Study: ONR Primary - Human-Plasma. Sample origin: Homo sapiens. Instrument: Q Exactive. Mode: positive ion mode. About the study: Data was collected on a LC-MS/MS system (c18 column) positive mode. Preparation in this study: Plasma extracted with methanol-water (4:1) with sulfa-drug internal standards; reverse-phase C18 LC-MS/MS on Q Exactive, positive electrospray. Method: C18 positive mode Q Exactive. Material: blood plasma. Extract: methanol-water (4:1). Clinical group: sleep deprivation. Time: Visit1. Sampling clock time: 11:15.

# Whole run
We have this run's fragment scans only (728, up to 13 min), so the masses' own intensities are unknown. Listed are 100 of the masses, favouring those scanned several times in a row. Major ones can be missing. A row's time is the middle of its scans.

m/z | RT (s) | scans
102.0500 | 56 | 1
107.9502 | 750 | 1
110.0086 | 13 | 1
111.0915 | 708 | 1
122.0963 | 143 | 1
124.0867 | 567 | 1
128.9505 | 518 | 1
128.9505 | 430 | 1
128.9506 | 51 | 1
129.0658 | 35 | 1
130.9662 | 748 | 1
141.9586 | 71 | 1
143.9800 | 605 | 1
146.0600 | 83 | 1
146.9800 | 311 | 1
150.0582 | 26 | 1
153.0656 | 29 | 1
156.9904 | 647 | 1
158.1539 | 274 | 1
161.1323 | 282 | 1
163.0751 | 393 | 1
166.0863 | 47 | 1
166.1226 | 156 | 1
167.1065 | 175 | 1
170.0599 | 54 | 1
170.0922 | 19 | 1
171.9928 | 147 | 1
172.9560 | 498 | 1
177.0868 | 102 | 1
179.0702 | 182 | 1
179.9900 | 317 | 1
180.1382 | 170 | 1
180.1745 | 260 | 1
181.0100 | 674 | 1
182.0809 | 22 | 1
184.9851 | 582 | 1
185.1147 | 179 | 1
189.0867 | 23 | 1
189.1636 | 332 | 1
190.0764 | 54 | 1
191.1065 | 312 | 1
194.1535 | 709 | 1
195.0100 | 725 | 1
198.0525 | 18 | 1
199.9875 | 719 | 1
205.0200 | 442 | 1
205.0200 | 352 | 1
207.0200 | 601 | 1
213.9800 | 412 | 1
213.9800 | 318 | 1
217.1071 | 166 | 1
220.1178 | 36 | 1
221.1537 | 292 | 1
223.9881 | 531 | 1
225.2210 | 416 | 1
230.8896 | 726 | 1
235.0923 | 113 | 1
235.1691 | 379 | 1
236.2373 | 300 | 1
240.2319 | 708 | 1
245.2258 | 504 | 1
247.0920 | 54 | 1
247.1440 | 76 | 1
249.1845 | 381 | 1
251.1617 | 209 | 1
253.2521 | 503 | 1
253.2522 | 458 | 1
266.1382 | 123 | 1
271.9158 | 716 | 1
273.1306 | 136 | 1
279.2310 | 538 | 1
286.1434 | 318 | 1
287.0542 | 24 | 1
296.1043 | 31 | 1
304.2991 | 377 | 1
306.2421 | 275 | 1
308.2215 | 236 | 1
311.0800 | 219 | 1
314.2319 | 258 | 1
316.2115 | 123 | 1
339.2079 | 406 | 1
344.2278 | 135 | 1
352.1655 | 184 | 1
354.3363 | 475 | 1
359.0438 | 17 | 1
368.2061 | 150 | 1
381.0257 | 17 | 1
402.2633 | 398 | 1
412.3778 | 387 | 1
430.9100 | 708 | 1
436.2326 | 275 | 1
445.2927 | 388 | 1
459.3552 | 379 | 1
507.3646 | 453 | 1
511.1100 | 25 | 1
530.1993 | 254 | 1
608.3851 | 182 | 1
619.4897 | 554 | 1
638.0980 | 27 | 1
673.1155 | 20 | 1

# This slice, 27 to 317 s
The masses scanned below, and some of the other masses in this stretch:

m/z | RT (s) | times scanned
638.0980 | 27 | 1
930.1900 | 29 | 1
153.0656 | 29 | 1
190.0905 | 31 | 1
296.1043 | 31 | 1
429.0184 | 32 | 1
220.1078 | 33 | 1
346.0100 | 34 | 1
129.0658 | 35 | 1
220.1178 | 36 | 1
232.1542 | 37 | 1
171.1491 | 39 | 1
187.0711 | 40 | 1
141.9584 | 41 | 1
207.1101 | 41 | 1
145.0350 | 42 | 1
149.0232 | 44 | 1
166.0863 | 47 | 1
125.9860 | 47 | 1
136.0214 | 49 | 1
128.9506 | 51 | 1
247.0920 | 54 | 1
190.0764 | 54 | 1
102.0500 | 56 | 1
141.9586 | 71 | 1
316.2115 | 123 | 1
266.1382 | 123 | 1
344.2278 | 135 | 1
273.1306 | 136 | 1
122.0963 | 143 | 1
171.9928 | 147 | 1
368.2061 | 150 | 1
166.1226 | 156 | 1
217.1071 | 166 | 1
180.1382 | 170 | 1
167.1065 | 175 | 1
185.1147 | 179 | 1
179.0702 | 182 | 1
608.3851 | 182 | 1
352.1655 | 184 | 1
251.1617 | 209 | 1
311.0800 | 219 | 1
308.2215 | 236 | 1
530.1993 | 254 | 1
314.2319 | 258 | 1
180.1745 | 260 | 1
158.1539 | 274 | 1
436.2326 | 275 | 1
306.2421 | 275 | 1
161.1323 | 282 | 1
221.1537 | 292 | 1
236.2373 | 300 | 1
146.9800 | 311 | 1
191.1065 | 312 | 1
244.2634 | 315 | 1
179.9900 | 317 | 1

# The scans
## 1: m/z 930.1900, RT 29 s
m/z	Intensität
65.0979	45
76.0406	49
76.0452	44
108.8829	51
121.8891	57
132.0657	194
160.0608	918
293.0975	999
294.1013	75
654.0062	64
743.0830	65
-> Small ions: 160.0608 C6H10NO4+, 132.0657 C5H10NO3+.

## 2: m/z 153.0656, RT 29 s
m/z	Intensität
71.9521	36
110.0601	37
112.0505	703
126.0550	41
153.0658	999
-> Ion formula probably C7H9N2O2+.

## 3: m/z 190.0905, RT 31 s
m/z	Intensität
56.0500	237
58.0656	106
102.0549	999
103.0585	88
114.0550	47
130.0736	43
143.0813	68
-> Tentatively 2-[3-(carboxymethyl)imidazolidin-1-yl]acetic acid, O=C(O)CN1CCN(CC(=O)O)C1 (C7H12N2O4, [M+H]+). Class: Carboxylic acids and derivatives. The selected precursor is its M+1 isotope peak.

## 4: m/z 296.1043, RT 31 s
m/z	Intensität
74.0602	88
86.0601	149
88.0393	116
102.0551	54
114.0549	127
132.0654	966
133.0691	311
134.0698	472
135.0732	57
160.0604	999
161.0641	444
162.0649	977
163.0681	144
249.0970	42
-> Small ions: 132.0654 C5H10NO3+, 114.0549 C5H8NO2+, 102.0551 C4H8NO2+, 88.0393 C3H6NO2+, 86.0601 C4H8NO+, 74.0602 C3H8NO+.

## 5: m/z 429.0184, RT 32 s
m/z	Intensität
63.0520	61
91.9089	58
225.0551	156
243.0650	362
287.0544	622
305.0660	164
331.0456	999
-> Tentative formulas, best first: C13H18ClN2O8S2+ 0.24.

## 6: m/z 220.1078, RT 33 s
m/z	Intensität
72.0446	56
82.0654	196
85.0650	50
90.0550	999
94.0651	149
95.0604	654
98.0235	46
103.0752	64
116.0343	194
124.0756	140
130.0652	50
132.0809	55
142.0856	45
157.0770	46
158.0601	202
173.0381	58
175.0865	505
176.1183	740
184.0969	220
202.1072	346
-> Ion C11H14N3O2+, likely [M+H]+ of C11H13N3O2; structure open.
Fragment ions: 176.1183: C10H14N3+ loss of CO2 | 175.0865: C10H11N2O+ loss of CH3NO | 158.0601: C10H8NO+ loss of CH6N2O | 142.0856: C7H12NO2+ loss of C4H2N2 | 132.0809: C9H10N+ loss of C2H4N2O2 | 130.0652: C9H8N+ loss of C2H6N2O2 | 124.0756: C7H10NO+ loss of C4H4N2O | 103.0752: C5H11O2+ loss of C6H3N3 | 98.0235: C4H4NO2+ loss of C7H10N2 | 95.0604: C5H7N2+ loss of C6H7NO2 | 94.0651: C6H8N+ loss of C5H6N2O2 | 90.0550: C3H8NO2+ loss of C8H6N2 | 85.0650: C5H9O+ loss of C6H5N3O | 82.0654: C5H8N+ loss of C6H6N2O2 | 72.0446: C3H6NO+ loss of C8H8N2O

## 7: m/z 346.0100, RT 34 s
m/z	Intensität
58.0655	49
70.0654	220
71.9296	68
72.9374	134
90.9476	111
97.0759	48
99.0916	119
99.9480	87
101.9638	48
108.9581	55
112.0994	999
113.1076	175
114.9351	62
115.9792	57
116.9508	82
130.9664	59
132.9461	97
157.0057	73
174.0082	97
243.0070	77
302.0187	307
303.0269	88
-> Probably not a sample metabolite as such: iron adduct ion, FeC10H14N2O8+.

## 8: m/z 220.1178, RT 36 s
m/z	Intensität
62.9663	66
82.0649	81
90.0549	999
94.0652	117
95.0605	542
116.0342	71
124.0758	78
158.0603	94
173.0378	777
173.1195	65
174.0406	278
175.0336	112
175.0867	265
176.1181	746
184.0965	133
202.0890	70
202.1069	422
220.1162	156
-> [M+H]+ of C9H17NO5, probably pantothenic acid, CC(C)(CO)C(O)C(=O)NCCC(=O)O. Some main peaks are unassigned, so the spectrum may be mixed.

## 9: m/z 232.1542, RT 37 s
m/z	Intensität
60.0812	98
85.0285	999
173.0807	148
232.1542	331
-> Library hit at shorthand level: CAR 4:0 | C11H21NO4 | [M+H]+. Branching and the place of the chain on the backbone are not determined. Compound class: acylcarnitine.
Fragment ions: 232.1542: C11H22NO4+ (precursor) | 173.0807: C8H13O4+ loss of C3H9N | 85.0285: C4H5O2+ loss of C7H17NO2 | 60.0812: C3H10N+ loss of C8H12O4

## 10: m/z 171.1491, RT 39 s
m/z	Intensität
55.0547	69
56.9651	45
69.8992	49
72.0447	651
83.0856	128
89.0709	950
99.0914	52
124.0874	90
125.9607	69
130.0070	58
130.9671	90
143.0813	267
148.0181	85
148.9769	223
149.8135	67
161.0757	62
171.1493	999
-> Tentatively 3-Cyclohexyl-1,1-dimethylurea, CN(C)C(=O)NC1CCCCC1 (C9H18N2O, [M+H]+).
Structure candidates for C9H18N2O [M+H]+, most likely first: 3-Cyclohexyl-1,1-dimethylurea, CN(C)C(=O)NC1CCCCC1: 0.54 | none of these: 0.46
Fragment ions: 171.1493: C9H19N2O+ (precursor) | 99.0914: C5H11N2+ loss of C4H8O | 89.0709: C3H9N2O+ loss of C6H10 | 83.0856: C6H11+ loss of C3H8N2O | 72.0447: C3H6NO+ loss of C6H13N | 55.0547: C4H7+ loss of C5H12N2O

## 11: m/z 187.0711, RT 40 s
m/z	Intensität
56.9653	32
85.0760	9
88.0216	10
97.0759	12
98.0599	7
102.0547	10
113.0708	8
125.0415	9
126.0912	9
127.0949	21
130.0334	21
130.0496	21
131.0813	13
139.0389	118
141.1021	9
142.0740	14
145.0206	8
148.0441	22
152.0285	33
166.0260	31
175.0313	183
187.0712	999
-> Ion formula C7H11N2O4+; adduct and structure open. This ion alone may not settle the call.

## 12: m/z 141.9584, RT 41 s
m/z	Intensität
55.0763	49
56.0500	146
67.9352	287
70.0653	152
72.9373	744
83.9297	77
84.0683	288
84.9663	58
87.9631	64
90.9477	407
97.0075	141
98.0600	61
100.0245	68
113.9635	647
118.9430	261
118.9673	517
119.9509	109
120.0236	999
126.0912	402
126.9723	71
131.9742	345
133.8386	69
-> Likely inorganic or metal-containing ion.

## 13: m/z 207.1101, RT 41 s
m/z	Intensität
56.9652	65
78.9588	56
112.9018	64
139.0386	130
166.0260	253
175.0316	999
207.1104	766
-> Ion formula C9H16N2NaO2+; adduct and structure open. This ion alone may not settle the call. Some main peaks are unassigned, so the spectrum may be mixed.

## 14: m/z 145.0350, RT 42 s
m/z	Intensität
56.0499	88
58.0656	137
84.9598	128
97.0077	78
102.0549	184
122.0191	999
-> No annotation.

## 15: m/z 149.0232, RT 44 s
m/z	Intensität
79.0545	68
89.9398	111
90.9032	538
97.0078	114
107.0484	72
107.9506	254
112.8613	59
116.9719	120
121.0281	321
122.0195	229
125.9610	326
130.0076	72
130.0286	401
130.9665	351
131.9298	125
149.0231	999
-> Likely inorganic or metal-containing ion.

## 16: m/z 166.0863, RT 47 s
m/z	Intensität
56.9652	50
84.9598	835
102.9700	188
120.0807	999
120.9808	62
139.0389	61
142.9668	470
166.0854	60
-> [M+H]+ of C9H11NO2, probably Phenylalanine, NC(Cc1ccccc1)C(=O)O. Some main peaks are unassigned, so the spectrum may be mixed.

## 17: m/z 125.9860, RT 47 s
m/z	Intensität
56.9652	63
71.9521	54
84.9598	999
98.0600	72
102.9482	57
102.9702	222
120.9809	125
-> Probably not a sample metabolite as such: calcium adduct ion, CaC3H4NO2+.

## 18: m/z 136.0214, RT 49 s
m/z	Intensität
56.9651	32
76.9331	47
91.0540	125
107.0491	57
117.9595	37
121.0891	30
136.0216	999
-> Likely inorganic or metal-containing ion. A better scan would help confirm this.

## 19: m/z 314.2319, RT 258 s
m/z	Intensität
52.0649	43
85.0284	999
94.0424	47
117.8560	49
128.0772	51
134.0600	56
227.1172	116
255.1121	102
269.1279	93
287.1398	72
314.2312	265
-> Ion formula C17H32NO4+; adduct and structure open. Class: Fatty Acyls.
Fragment ions: 314.2312: C17H32NO4+ (precursor) | 134.0600: C8H8NO+ | 85.0284: C4H5O2+

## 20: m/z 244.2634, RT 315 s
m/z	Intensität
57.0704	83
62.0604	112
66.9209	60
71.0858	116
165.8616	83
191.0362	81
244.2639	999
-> Ion C15H34NO+, likely [M+H]+ of C15H33NO; structure open.
Structure candidates for C15H33NO [M+H]+, most likely first: laurixamine, CCCCCCCCCCCCOCCCN: 0.41 | 2-(tridecan-2-ylamino)ethanol, CCCCCCCCCCCC(C)NCCO: 0.05 | 2-(11-methyldodecoxy)ethanamine, CC(C)CCCCCCCCCCOCCN: 0.03 | none of these: 0.51
Fragment ions: 244.2639: C15H34NO+ (precursor) | 71.0858: C5H11+ loss of C10H23NO | 62.0604: C2H8NO+ loss of C13H26 | 57.0704: C4H9+ loss of C11H25NO

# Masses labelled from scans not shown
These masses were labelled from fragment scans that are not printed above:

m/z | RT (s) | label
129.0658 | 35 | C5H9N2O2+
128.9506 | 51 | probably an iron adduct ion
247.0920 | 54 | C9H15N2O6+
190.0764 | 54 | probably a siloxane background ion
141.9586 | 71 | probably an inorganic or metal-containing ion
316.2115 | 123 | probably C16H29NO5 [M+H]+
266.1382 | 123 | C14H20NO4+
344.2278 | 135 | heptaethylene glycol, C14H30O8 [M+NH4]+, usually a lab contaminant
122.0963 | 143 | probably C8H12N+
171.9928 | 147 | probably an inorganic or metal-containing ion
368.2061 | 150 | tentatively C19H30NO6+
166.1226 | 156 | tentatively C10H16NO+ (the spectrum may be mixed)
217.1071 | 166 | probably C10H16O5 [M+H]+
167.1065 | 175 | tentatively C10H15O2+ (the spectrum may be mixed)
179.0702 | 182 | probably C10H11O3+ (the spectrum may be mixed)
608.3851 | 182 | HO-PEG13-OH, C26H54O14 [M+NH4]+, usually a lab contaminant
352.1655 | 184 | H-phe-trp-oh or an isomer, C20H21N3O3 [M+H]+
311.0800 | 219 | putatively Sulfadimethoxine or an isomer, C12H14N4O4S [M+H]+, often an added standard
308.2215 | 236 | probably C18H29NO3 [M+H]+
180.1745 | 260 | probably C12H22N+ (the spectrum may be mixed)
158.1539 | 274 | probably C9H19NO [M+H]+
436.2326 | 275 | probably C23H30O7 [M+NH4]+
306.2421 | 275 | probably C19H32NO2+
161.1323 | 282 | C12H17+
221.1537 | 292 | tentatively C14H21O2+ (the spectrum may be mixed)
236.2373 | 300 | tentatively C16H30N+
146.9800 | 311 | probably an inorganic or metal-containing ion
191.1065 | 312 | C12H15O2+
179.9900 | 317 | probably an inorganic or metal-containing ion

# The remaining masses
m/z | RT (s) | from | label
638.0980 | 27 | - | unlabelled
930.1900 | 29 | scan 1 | unlabelled
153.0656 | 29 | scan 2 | tentatively C7H9N2O2+
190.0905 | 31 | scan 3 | perhaps an isotope peak of C7H13N2O4+
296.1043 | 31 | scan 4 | unlabelled
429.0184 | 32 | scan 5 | unlabelled
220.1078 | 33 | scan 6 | probably C11H13N3O2 [M+H]+
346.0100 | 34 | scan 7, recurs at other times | probably an iron adduct ion (perhaps background, or a peak's tail)
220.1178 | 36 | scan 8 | likely pantothenic acid, C9H17NO5 [M+H]+ (the spectrum may be mixed)
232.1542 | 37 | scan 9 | putatively CAR 4:0, C11H21NO4 [M+H]+
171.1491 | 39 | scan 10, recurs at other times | tentatively 3-Cyclohexyl-1,1-dimethylurea, C9H18N2O [M+H]+ (perhaps background, or a peak's tail)
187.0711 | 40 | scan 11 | probably C7H11N2O4+
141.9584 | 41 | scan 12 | probably an inorganic or metal-containing ion
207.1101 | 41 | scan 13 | probably C9H16N2NaO2+ (the spectrum may be mixed)
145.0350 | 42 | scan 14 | unlabelled
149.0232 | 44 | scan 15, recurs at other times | probably an inorganic or metal-containing ion (perhaps background, or a peak's tail)
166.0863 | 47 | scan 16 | likely Phenylalanine, C9H11NO2 [M+H]+ (the spectrum may be mixed)
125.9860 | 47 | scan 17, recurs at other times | probably a calcium adduct ion (perhaps background, or a peak's tail)
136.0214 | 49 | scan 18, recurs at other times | probably an inorganic or metal-containing ion (perhaps background, or a peak's tail)
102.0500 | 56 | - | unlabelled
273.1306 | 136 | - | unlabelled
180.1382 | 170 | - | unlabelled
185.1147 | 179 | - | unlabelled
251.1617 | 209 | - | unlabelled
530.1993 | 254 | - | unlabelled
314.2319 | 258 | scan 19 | C17H32NO4+
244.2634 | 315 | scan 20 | probably C15H33NO [M+H]+